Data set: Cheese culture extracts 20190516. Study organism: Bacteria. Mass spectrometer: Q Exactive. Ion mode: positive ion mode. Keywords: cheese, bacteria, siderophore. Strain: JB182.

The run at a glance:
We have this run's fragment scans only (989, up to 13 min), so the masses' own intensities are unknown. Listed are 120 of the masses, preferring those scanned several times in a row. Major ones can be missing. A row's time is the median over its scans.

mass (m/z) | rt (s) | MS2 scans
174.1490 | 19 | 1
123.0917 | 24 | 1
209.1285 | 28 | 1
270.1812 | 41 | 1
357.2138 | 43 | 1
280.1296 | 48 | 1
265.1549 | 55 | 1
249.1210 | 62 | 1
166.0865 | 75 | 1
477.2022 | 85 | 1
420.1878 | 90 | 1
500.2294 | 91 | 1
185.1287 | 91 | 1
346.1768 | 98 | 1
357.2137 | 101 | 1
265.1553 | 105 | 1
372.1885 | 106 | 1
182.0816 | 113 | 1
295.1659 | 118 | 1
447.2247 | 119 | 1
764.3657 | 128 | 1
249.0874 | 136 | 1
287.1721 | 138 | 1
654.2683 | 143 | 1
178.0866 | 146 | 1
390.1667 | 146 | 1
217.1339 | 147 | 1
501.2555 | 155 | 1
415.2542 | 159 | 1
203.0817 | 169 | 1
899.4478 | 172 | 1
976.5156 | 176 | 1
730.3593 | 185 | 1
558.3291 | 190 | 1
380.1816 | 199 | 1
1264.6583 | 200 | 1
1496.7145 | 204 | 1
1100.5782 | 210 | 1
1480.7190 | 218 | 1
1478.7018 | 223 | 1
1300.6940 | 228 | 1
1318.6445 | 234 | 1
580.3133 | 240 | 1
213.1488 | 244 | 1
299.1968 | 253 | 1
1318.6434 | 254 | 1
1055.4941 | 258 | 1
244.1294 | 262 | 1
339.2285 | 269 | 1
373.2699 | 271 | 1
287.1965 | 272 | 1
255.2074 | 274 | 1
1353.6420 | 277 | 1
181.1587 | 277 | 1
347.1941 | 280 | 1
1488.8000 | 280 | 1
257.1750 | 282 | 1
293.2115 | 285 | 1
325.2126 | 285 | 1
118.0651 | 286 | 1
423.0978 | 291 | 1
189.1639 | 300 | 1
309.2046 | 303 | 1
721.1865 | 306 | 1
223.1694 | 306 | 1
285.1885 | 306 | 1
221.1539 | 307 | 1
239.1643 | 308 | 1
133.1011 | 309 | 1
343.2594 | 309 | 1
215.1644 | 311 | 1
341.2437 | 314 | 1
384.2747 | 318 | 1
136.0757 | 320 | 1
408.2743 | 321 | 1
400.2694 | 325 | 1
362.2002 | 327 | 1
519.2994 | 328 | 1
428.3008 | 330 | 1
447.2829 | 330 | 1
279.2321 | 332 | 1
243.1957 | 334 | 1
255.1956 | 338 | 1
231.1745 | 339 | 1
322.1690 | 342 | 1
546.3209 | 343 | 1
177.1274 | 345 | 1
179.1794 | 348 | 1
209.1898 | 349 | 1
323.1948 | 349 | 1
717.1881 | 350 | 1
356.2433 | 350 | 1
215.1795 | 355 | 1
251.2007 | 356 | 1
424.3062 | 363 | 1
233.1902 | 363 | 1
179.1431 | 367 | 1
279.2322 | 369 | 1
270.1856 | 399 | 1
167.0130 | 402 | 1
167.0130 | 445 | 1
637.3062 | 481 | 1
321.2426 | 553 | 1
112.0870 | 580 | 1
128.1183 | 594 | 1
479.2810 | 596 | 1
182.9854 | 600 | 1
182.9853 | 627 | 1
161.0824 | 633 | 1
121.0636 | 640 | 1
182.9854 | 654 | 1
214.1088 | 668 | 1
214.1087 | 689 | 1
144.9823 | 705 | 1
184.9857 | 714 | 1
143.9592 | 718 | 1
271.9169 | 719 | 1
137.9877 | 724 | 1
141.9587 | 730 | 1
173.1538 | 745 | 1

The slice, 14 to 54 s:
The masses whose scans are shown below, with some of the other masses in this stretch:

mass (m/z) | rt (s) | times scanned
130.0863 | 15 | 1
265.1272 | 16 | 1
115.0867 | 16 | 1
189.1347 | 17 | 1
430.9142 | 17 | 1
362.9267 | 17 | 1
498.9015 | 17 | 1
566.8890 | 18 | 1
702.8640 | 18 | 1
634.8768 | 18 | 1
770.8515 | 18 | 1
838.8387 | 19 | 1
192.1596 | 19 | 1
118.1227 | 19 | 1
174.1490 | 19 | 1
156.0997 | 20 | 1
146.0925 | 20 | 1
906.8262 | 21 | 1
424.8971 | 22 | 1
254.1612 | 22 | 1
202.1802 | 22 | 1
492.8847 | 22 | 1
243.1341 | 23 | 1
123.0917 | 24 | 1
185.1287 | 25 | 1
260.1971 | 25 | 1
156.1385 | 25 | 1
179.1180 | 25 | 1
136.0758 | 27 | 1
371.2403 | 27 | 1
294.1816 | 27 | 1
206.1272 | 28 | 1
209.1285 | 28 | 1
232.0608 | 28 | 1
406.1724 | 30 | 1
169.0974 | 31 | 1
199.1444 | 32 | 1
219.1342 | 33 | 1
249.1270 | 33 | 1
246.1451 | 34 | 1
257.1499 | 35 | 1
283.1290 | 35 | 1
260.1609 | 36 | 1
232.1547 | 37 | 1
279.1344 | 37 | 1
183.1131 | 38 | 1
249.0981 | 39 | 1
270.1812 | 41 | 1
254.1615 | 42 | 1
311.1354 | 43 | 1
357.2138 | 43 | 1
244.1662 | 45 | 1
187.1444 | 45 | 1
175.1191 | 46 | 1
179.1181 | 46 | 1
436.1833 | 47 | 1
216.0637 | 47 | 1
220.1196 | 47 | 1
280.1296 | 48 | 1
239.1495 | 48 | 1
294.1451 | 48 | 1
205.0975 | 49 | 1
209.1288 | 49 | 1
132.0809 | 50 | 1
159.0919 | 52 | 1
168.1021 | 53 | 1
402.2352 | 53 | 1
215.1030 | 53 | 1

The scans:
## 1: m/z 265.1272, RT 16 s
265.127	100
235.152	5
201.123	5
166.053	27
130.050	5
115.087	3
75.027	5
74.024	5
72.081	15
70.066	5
Small ions: 130.050 C5H8NO3+, 115.087 C5H11N2O+, 74.024 C2H4NO2+, 72.081 C4H10N+, 70.066 C4H8N+. Possible markers: 70.066 (proline immonium).

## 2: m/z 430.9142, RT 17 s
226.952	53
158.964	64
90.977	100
Likely salt cluster ion. Confidence 0.84.

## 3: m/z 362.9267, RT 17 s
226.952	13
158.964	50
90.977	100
Likely salt cluster ion. Confidence 0.94.

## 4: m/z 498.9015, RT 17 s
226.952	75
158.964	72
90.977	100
Likely salt cluster ion. Confidence 0.96.

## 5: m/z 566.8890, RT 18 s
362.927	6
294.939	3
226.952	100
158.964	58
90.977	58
Likely salt cluster ion. Confidence 0.80.

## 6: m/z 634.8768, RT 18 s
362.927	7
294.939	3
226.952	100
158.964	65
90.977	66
Likely salt cluster ion. Confidence 0.80.

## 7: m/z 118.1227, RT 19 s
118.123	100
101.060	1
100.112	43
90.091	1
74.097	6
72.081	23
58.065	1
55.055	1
Likely N,N-Diethylethanolamine, CCN(CC)CCO (C6H15NO, [M+H]+). Confidence 0.89. Likely class: Organonitrogen compounds.
Assigned peaks:
  118.123 = precursor
  100.112 = C6H14N+ (loss of H2O)
  74.097 = C4H12N+ (loss of C2H4O)
  72.081 = C4H10N+ (loss of C2H6O)
Ranked candidates for C6H15NO [M+H]+:
  N,N-Diethylethanolamine, CCN(CC)CCO: 89%
  other: 11%

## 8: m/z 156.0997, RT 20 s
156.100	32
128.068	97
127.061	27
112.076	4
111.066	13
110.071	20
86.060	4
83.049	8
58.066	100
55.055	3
C6H15NNaO2+; most likely C6H15NO2 as [M+Na]+. No structure assigned. Another ion of the same compound would help confirm this. Confidence 0.77.
Assigned peaks:
  156.100 = precursor
  128.068 = C4H11NNaO2+ (loss of C2H4)
  86.060 = C4H8NO+
  83.049 = C5H7O+
  58.066 = C3H8N+ (loss of C3H7NaO2)

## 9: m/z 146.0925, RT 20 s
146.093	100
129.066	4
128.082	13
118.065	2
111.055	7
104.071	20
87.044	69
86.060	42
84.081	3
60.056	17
C5H11N3O2, seen as [M+H]+. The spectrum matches 4-guanidinobutanoic acid, NC(N)=NCCCC(=O)O (MSI level 2).
Assigned peaks:
  146.093 = precursor
  129.066 = C5H9N2O2+ (loss of NH3)
  128.082 = C5H10N3O+ (loss of H2O)
  111.055 = C5H7N2O+ (loss of H2O + NH3)
  104.071 = C4H10NO2+ (loss of CH2N2)
  87.044 = C4H7O2+ (piece *CCCC(=O)O)
  86.060 = C4H8NO+ (loss of CH4N2O)

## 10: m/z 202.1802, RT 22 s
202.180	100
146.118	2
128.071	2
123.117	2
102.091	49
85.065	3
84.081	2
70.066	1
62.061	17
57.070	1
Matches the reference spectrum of 4-Hydroxy-1-(2-hydroxyethyl)-2,2,6,6-tetramethylpiperidine. Formula C11H23NO2, ion [M+H]+, structure C1C(O)CC(C)(C)N(CCO)C1(C)C.
Assigned peaks:
  202.180 = precursor
  146.118 = C7H16NO2+ (loss of C4H8)
  123.117 = C9H15+
  102.091 = C5H12NO+ (loss of C6H12O)
  85.065 = C5H9O+ (loss of C6H15NO)
  84.081 = C5H10N+ tetrahydropyridinium (piperidine type)
  62.061 = C2H8NO+ (loss of C9H16O)

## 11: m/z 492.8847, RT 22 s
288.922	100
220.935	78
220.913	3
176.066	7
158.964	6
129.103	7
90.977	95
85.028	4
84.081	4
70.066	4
Likely inorganic or metal-containing ion. Confidence 0.80.

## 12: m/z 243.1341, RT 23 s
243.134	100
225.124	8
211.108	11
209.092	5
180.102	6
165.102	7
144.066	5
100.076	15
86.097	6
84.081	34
C11H19N2O4+; most likely C11H18N2O4 as [M+H]+. No structure assigned. Confidence 0.82.
Assigned peaks:
  243.134 = precursor
  225.124 = C11H17N2O3+ (loss of H2O)
  211.108 = C10H15N2O3+ (loss of CH4O)
  209.092 = C10H13N2O3+
  180.102 = C10H14NO2+ (loss of CH5NO2)
  165.102 = C9H13N2O+ (loss of C2H6O3)
  144.066 = C6H10NO3+ (loss of C5H9NO)
  100.076 = C5H10NO+ (loss of C6H9NO3)
  86.097 = C5H12N+ (loss of C6H7NO4)
  84.081 = C5H10N+ (loss of C6H9NO4)

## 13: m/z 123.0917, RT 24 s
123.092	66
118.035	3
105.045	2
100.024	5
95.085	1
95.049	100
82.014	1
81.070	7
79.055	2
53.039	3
Composition C7H11N2+; not identified further. A better scan would help confirm this.

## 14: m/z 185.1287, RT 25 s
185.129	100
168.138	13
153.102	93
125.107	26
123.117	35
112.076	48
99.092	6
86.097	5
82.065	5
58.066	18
Composition C9H17N2O2+; not identified further. Confidence 0.99.
Assigned peaks:
  185.129 = precursor
  153.102 = C8H13N2O+ (loss of CH4O)
  125.107 = C7H13N2+ (loss of C2H4O2)
  112.076 = C6H10NO+ (loss of C3H7NO)
  99.092 = C5H11N2+ (loss of C4H6O2)
  86.097 = C5H12N+ (loss of C4H5NO2)
  82.065 = C5H8N+ (loss of C4H9NO2)
  58.066 = C3H8N+ (loss of C6H9NO2)

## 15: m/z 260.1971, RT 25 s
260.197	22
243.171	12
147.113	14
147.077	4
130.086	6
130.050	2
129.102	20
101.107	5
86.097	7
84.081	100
Neutral formula C12H25N3O3 ([M+H]+); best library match H-Lys-Leu-OH, SMILES C(CN)CCC(N)C(=O)NC(CC(C)C)C(=O)O. Alternative with the same formula: Lysyl-Isoleucine (CCC(C)C(NC(=O)C(N)CCCCN)C(=O)O).
Assigned peaks:
  260.197 = precursor
  243.171 = C12H23N2O3+ (loss of NH3)
  147.113 = C6H15N2O2+ (loss of C6H11NO)
  147.077 = C5H11N2O3+ (loss of C7H15N)
  130.086 = C6H12NO2+ (loss of C6H14N2O)
  130.050 = C5H8NO3+ (loss of C7H18N2)
  129.102 = C6H13N2O+ (loss of C6H13NO2)
  101.107 = C5H13N2+ (loss of C7H13NO3)
  86.097 = C5H12N+ (loss of C7H14N2O3)
  84.081 = C5H10N+ (loss of C7H16N2O3)

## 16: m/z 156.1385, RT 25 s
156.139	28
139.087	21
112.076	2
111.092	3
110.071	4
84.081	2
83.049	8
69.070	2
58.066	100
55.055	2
Likely Triacetonamine, CC1(C)CC(=O)CC(C)(C)N1 (C9H17NO, [M+H]+). Confidence 0.84.
Assigned peaks:
  156.139 = precursor
  83.049 = C5H7O+ (loss of C4H11N)
  58.066 = C3H8N+ (loss of C6H10O)
Ranked candidates for C9H17NO [M+H]+:
  Triacetonamine, CC1(C)CC(=O)CC(C)(C)N1: 84%
  other: 16%

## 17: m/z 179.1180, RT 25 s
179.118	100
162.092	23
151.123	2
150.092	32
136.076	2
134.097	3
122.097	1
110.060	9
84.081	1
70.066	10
Composition C10H15N2O+; not identified further. Confidence 1.00.
Assigned peaks:
  179.118 = precursor
  162.092 = C10H12NO+ (loss of NH3)
  151.123 = C9H15N2+ (loss of CO)
  150.092 = C9H12NO+ (loss of CH3N)
  136.076 = C8H10NO+ (loss of C2H5N)
  134.097 = C9H12N+ (loss of CH3NO)
  110.060 = C6H8NO+ (loss of C4H7N)
  70.066 = C4H8N+ (loss of C6H7NO)

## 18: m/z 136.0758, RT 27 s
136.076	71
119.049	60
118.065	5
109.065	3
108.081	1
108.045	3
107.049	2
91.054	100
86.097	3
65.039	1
Composition C8H10NO+; not identified further. Confidence 1.00.
Assigned peaks:
  136.076 = precursor
  119.049 = C8H7O+ (loss of NH3)
  118.065 = C8H8N+ (loss of H2O)
  91.054 = C7H7+ (loss of CH3NO)

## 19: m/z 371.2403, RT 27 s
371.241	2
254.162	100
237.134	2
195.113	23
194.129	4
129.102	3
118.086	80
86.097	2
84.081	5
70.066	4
Small ions: 118.086 C5H12NO2+.

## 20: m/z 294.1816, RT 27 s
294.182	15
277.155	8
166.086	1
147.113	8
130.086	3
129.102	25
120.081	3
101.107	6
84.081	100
Tentatively Lysylphenylalanine, NCCCCC(N)C(=O)NC(Cc1ccccc1)C(=O)O or a related isomer (C15H23N3O3, [M+H]+). Confidence 0.53.
Assigned peaks:
  294.182 = precursor
  277.155 = C15H21N2O3+ (loss of NH3)
  147.113 = C6H15N2O2+ (loss of C9H9NO)
  129.102 = C6H13N2O+ (loss of C9H11NO2)
  101.107 = C5H13N2+ (loss of C10H11NO3)
  84.081 = C5H10N+
Ranked candidates for C15H23N3O3 [M+H]+:
  Lysylphenylalanine, NCCCCC(N)C(=O)NC(Cc1ccccc1)C(=O)O: 44%
  phenylalanyllysine, NCCCCC(NC(=O)C(N)Cc1ccccc1)C(=O)O: 6%
  other: 50%

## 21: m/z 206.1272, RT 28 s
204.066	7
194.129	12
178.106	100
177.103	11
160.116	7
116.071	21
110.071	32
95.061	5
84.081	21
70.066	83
Small ions: 110.071 C5H8N3+, 84.081 C5H10N+, 70.066 C4H8N+. Possible markers: 110.071 (histidine immonium), 84.081 (lysine or pipecolate immonium), 70.066 (proline immonium).

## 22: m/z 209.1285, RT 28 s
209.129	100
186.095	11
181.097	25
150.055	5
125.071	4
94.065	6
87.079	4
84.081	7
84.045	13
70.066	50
Composition C11H17N2O2+; not identified further. Confidence 0.94.
Assigned peaks:
  209.129 = precursor
  181.097 = C9H13N2O2+ (loss of C2H4)
  150.055 = C8H8NO2+ (loss of C3H9N)
  125.071 = C6H9N2O+ (loss of C5H8O)
  94.065 = C6H8N+ (loss of C5H9NO2)
  84.081 = C5H10N+ (loss of C6H7NO2)
  84.045 = C4H6NO+ (loss of C7H11NO)
  70.066 = C4H8N+ (loss of C7H9NO2)

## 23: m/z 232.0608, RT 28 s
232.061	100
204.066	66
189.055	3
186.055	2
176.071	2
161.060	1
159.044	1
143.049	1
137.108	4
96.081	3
Best ion formula, uncertain: C12H10NO4+. Confidence 0.70.
Assigned peaks:
  232.061 = precursor
  204.066 = C11H10NO3+ (loss of CO)
  189.055 = C11H9O3+ (loss of HNCO)

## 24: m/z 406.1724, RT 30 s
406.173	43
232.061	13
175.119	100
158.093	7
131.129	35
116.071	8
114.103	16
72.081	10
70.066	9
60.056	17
C18H24N5O6+; most likely C18H23N5O6 as [M+H]+. No structure assigned. Confidence 0.87.
Assigned peaks:
  406.173 = precursor
  232.061 = C12H10NO4+ (loss of C6H14N4O2)
  175.119 = C6H15N4O2+
  158.093 = C6H12N3O2+
  131.129 = C5H15N4+
  116.071 = C5H10NO2+
  114.103 = C5H12N3+
  72.081 = C4H10N+
  70.066 = C4H8N+

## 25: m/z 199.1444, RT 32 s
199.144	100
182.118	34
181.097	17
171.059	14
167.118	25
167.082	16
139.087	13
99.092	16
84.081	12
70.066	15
Composition C10H19N2O2+; not identified further. Confidence 0.98.
Assigned peaks:
  199.144 = precursor
  182.118 = C10H16NO2+ (loss of NH3)
  167.118 = C9H15N2O+ (loss of CH4O)
  139.087 = C7H11N2O+ (loss of C3H8O)
  99.092 = C5H11N2+ (loss of C5H8O2)
  84.081 = C5H10N+ (loss of C5H9NO2)
  70.066 = C4H8N+ (loss of C6H11NO2)

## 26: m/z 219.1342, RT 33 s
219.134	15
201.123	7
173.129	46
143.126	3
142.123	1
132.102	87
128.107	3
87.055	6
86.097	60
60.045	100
[M+H]+ of Serylleucine (C9H18N2O4); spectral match. CC(C)CC(NC(=O)C(N)CO)C(=O)O A positional isomer or stereoisomer could give the same spectrum.
Assigned peaks:
  219.134 = precursor
  201.123 = C9H17N2O3+ (loss of H2O)
  173.129 = C8H17N2O2+ (loss of CH2O2)
  132.102 = C6H14NO2+ (loss of C3H5NO2)
  128.107 = C7H14NO+ (loss of C2H5NO3)
  87.055 = C3H7N2O+ (loss of C6H12O3)
  86.097 = C5H12N+ (loss of C4H7NO4)
  60.045 = C2H6NO+ (loss of C7H13NO3)

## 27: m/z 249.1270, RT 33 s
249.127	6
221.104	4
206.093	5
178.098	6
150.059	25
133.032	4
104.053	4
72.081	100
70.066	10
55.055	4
Level 2: C10H20N2O3S | [M+H]+ | C(CCSC)(NC(=O)C(N)C(C)C)C(=O)O.
Assigned peaks:
  249.127 = precursor
  150.059 = C5H12NO2S+ (piece *NC(CCSC)C(=O)O)
  133.032 = C5H9O2S+ (piece *C(CCSC)C(=O)O)
  104.053 = C4H10NS+ (loss of C6H11NO3)
  72.081 = C4H10N+ valine immonium
  70.066 = C4H8N+ (loss of C6H13NO3S)
  55.055 = C4H7+ (loss of C6H14N2O3S)

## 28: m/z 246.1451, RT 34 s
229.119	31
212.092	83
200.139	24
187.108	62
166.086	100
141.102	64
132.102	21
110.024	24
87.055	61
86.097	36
C10H20N3O4+; most likely C10H19N3O4 as [M+H]+. No structure assigned. Confidence 0.99.
Assigned peaks:
  229.119 = C10H17N2O4+ (loss of NH3)
  200.139 = C9H18N3O2+ (loss of CH2O2)
  187.108 = C8H15N2O3+ (loss of C2H5NO)
  166.086 = C9H12NO2+
  141.102 = C7H13N2O+ (loss of C3H7NO3)
  132.102 = C6H14NO2+ (loss of C4H6N2O2)
  110.024 = C5H4NO2+
  87.055 = C3H7N2O+ (loss of C7H13NO3)
  86.097 = C5H12N+ (loss of C5H8N2O4)
Ranked candidates for C10H19N3O4 [M+H]+:
  Asparaginyl-Isoleucine, CCC(C)C(NC(=O)C(N)CC(N)=O)C(=O)O: 18%
  Asn-Leu, CC(C)CC(NC(=O)C(N)CC(N)=O)C(=O)O: 4%
  other: 78%

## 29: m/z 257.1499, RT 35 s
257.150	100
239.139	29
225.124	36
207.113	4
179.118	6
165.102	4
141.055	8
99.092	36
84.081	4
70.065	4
Composition C12H21N2O4+; not identified further. Confidence 0.99.
Assigned peaks:
  257.150 = precursor
  239.139 = C12H19N2O3+ (loss of H2O)
  225.124 = C11H17N2O3+ (loss of CH4O)
  207.113 = C11H15N2O2+
  179.118 = C10H15N2O+ (loss of C2H6O3)
  165.102 = C9H13N2O+ (loss of C3H8O3)
  141.055 = C7H9O3+ (loss of C5H12N2O)
  99.092 = C5H11N2+ (loss of C7H10O4)
  84.081 = C5H10N+ (loss of C7H11NO4)
  70.065 = C4H8N+ (loss of C8H13NO4)

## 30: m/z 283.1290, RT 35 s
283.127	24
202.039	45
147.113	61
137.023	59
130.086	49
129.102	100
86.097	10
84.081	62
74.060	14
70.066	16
C13H19N2O5+; most likely C13H18N2O5 as [M+H]+. No structure assigned. Confidence 0.98.
Assigned peaks:
  283.127 = precursor
  147.113 = C6H15N2O2+ (loss of C7H4O3)
  137.023 = C7H5O3+ (loss of C6H14N2O2)
  130.086 = C6H12NO2+ (loss of C7H7NO3)
  129.102 = C6H13N2O+ (loss of C7H6O4)
  86.097 = C5H12N+ (loss of C8H7NO5)
  84.081 = C5H10N+ (loss of C8H9NO5)
  74.060 = C3H8NO+
  70.066 = C4H8N+
Ranked candidates for C13H18N2O5 [M+H]+:
  6-amino-2-[(2,3-dihydroxybenzoyl)amino]hexanoic acid, NCCCCC(NC(=O)c1cccc(O)c1O)C(=O)O: 31%
  2-amino-6-[(2,3-dihydroxybenzoyl)amino]hexanoic acid, NC(CCCCNC(=O)c1cccc(O)c1O)C(=O)O: 3%
  NCCCCC(NC(=O)c1ccc(O)cc1O)C(=O)O (in silico): 3%
  other: 63%

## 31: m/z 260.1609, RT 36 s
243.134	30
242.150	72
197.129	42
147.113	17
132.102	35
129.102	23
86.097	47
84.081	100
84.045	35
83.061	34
C11H22N3O4+; most likely C11H21N3O4 as [M+H]+. No structure assigned. Confidence 0.97.
Assigned peaks:
  243.134 = C11H19N2O4+ (loss of NH3)
  242.150 = C11H20N3O3+ (loss of H2O)
  197.129 = C10H17N2O2+ (loss of CH5NO2)
  147.113 = C6H15N2O2+ (loss of C5H7NO2)
  132.102 = C6H14NO2+ (loss of C5H8N2O2)
  129.102 = C6H13N2O+ (loss of C5H9NO3)
  86.097 = C5H12N+ (loss of C6H10N2O4)
  84.081 = C5H10N+ (loss of C6H12N2O4)
  84.045 = C4H6NO+ (loss of C7H16N2O3)
  83.061 = C4H7N2+ (loss of C7H15NO4)

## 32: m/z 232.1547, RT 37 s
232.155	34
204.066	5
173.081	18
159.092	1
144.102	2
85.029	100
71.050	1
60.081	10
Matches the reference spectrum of CAR 4:0: C11H22NO4, ion [M]+.
Assigned peaks:
  232.155 = precursor
  173.081 = C8H13O4+ (loss of C3H9N)
  144.102 = C7H14NO2+ (loss of C4H8O2)
  85.029 = C4H5O2+ (loss of C7H17NO2)
  71.050 = C4H7O+ (loss of C7H15NO3)
  60.081 = C3H10N+ (loss of C8H12O4)

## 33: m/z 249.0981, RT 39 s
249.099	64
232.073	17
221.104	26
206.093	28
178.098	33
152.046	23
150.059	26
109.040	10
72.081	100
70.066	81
Composition C11H13N4O3+; not identified further. Confidence 0.98.
Assigned peaks:
  249.099 = precursor
  221.104 = C10H13N4O2+ (loss of CO)
  206.093 = C10H12N3O2+ (loss of HNCO)
  178.098 = C9H12N3O+ (loss of C2HNO2)
  152.046 = C6H6N3O2+ (loss of C5H7NO)
  109.040 = C5H5N2O+ (loss of C6H8N2O2)
  70.066 = C4H8N+ (loss of C7H5N3O3)

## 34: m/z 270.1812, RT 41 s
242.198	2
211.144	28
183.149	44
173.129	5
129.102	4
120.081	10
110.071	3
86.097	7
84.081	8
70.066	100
C13H24N3O3+; most likely C13H23N3O3 as [M+H]+. No structure assigned. Confidence 0.76.
Assigned peaks:
  211.144 = C11H19N2O2+ (loss of C2H5NO)
  183.149 = C10H19N2O+ (loss of C3H5NO2)
  173.129 = C8H17N2O2+ (loss of C5H7NO)
  129.102 = C6H13N2O+ (loss of C7H11NO2)
  120.081 = C8H10N+ (loss of C5H14N2O3)
  86.097 = C5H12N+ (loss of C8H12N2O3)
  84.081 = C5H10N+ (loss of C8H14N2O3)
  70.066 = C4H8N+
Ranked candidates for C13H23N3O3 [M+H]+:
  CC(C)CC(NC(=O)C1CCCN1)C(=O)NCC=O: 28%
  other: 72%

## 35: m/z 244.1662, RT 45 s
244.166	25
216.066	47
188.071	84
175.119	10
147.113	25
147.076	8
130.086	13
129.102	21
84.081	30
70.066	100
C11H22N3O3+; most likely C11H21N3O3 as [M+H]+. No structure assigned. Confidence 0.81.
Assigned peaks:
  244.166 = precursor
  147.113 = C6H15N2O2+ (loss of C5H7NO)
  147.076 = C5H11N2O3+ (loss of C6H11N)
  130.086 = C6H12NO2+ (loss of C5H10N2O)
  129.102 = C6H13N2O+ (loss of C5H9NO2)
  84.081 = C5H10N+ (loss of C6H12N2O3)
  70.066 = C4H8N+ (loss of C7H14N2O3)
Ranked candidates for C11H21N3O3 [M+H]+:
  prolyllysine, NCCCCC(NC(=O)C1CCCN1)C(=O)O: 23%
  N6-Prolyl-Lysine, NC(CCCCNC(=O)C1CCCN1)C(=O)O: 4%
  Lysylproline, NCCCCC(N)C(=O)N1CCCC1C(=O)O: 4%
  other: 69%

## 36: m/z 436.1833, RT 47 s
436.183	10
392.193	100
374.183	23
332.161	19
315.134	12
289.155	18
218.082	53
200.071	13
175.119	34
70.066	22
C19H26N5O7+; most likely C19H25N5O7 as [M+H]+. No structure assigned. Confidence 0.70.
Assigned peaks:
  436.183 = precursor
  392.193 = C18H26N5O5+ (loss of CO2)
  374.183 = C18H24N5O4+ (loss of CH2O3)
  332.161 = C17H22N3O4+ (loss of C2H4N2O3)
  315.134 = C17H19N2O4+ (loss of C2H7N3O3)
  289.155 = C16H21N2O3+ (loss of C3H5N3O4)
  218.082 = C12H12NO3+
  200.071 = C12H10NO2+
  175.119 = C6H15N4O2+
  70.066 = C4H8N+

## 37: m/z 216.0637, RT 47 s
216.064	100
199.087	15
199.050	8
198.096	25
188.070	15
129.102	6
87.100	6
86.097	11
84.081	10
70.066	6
Best ion formula, uncertain: C10H11NNaO3+. Another ion of the same compound would help confirm this.

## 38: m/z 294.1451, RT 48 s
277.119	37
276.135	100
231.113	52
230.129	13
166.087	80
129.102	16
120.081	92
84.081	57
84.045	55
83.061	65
Tentatively Gln-Phe, NC(=O)CCC(N)C(=O)NC(Cc1ccccc1)C(=O)O or a related isomer (C14H19N3O4, [M+H]+). Confidence 0.69.
Assigned peaks:
  277.119 = C14H17N2O4+ (loss of NH3)
  276.135 = C14H18N3O3+ (loss of H2O)
  231.113 = C13H15N2O2+ (loss of CH5NO2)
  230.129 = C13H16N3O+ (loss of CH2O2 + H2O)
  166.087 = C9H12NO2+ (loss of C5H8N2O2)
  129.102 = C6H13N2O+ (loss of C8H7NO3)
  120.081 = C8H10N+ (loss of C6H10N2O4)
  84.081 = C5H10N+
  84.045 = C4H6NO+
  83.061 = C4H7N2+

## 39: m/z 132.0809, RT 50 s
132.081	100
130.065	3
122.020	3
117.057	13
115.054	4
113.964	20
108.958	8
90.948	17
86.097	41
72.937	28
Best ion formula, uncertain: C9H10N+.

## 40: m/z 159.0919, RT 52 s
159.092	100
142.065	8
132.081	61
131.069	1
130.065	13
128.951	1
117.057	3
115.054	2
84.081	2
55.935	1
C10H11N2+; most likely C10H10N2 as [M+H]+. No structure assigned. Confidence 0.81.
Assigned peaks:
  159.092 = precursor
  142.065 = C10H8N+ (loss of NH3)
  132.081 = C9H10N+ (loss of HCN)
  130.065 = C9H8N+ (loss of CH3N)
Ranked candidates for C10H10N2 [M+H]+:
  1,2,3,4-tetrahydropyrrolo[2,3-b]indole, c1ccc2c3c([nH]c2c1)NCC3: 13%
  other: 87%

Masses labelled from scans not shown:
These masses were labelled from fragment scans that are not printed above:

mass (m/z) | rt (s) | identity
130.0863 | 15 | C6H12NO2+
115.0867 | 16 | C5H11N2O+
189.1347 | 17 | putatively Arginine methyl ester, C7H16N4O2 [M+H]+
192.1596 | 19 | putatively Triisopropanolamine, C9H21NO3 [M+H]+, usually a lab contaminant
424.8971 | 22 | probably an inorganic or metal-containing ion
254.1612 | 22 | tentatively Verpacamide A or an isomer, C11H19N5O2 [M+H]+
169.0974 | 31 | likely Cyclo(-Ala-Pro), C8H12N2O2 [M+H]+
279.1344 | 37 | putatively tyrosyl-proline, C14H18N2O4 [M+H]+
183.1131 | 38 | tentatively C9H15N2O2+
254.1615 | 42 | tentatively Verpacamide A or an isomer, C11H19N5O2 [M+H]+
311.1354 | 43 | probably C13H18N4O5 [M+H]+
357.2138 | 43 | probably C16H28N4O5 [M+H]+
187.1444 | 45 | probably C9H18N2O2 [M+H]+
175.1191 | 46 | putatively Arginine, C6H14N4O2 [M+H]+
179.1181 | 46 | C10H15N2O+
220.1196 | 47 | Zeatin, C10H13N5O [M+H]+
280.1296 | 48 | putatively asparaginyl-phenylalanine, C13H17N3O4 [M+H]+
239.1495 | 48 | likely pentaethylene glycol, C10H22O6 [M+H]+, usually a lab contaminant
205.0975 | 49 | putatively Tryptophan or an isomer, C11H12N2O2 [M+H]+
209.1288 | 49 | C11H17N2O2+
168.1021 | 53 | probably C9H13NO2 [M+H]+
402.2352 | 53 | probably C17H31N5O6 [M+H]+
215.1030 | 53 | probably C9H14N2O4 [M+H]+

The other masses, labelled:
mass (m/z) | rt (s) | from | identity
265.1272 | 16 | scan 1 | unknown
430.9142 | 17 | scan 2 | probably a salt cluster ion
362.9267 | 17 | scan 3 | probably a salt cluster ion
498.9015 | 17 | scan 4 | probably a salt cluster ion
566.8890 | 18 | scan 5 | probably a salt cluster ion
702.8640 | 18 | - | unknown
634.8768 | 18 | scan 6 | probably a salt cluster ion
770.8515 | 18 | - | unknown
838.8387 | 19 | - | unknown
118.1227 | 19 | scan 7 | likely N,N-Diethylethanolamine, C6H15NO [M+H]+, usually a lab contaminant
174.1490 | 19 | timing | probably [M+H-H2O]+ of the molecule that gives 192.1596 (putatively Triisopropanolamine), usually a lab contaminant
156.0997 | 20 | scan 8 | probably C6H15NO2 [M+Na]+
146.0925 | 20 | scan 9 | putatively 4-guanidinobutanoic acid, C5H11N3O2 [M+H]+
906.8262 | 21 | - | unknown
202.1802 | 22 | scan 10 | putatively 4-Hydroxy-1-(2-hydroxyethyl)-2,2,6,6-tetramethylpiperidine, C11H23NO2 [M+H]+, usually a lab contaminant
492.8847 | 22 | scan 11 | probably an inorganic or metal-containing ion
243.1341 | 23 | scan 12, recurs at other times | probably C11H18N2O4 [M+H]+ (perhaps background, or a peak's tail)
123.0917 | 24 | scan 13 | probably C7H11N2+
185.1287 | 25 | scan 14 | C9H17N2O2+
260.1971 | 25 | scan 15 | putatively H-Lys-Leu-OH or an isomer, C12H25N3O3 [M+H]+
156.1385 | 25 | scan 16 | likely Triacetonamine, C9H17NO [M+H]+, usually a lab contaminant
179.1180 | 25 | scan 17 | C10H15N2O+
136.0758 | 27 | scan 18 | C8H10NO+
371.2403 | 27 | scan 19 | unknown
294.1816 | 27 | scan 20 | tentatively Lysylphenylalanine or an isomer, C15H23N3O3 [M+H]+
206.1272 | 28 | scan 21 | unknown
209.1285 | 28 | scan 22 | C11H17N2O2+
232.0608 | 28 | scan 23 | tentatively C12H10NO4+
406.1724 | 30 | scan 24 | probably C18H23N5O6 [M+H]+
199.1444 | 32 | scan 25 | C10H19N2O2+
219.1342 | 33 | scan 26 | putatively Serylleucine or an isomer, C9H18N2O4 [M+H]+
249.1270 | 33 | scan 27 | putatively CSCCC(NC(=O)C(N)C(C)C)C(=O)O, C10H20N2O3S [M+H]+
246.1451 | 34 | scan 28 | probably C10H19N3O4 [M+H]+
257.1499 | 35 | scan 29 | C12H21N2O4+
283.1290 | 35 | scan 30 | probably C13H18N2O5 [M+H]+
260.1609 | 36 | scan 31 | probably C11H21N3O4 [M+H]+
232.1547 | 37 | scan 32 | putatively CAR 4:0, C11H22NO4 [M]+
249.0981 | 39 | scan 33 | C11H13N4O3+
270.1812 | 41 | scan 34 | probably C13H23N3O3 [M+H]+
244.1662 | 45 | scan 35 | probably C11H21N3O3 [M+H]+
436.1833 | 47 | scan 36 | probably C19H25N5O7 [M+H]+
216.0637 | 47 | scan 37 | tentatively C10H11NNaO3+
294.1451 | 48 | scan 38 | tentatively Gln-Phe or an isomer, C14H19N3O4 [M+H]+
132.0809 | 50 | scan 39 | tentatively C9H10N+
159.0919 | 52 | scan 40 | probably C10H10N2 [M+H]+

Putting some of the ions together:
- At 19 s, 2 masses probably come from one molecule, putatively Triisopropanolamine (C9H21NO3), usually a lab contaminant: 192.1596 [M+H]+ and 174.1490 [M+H-H2O]+.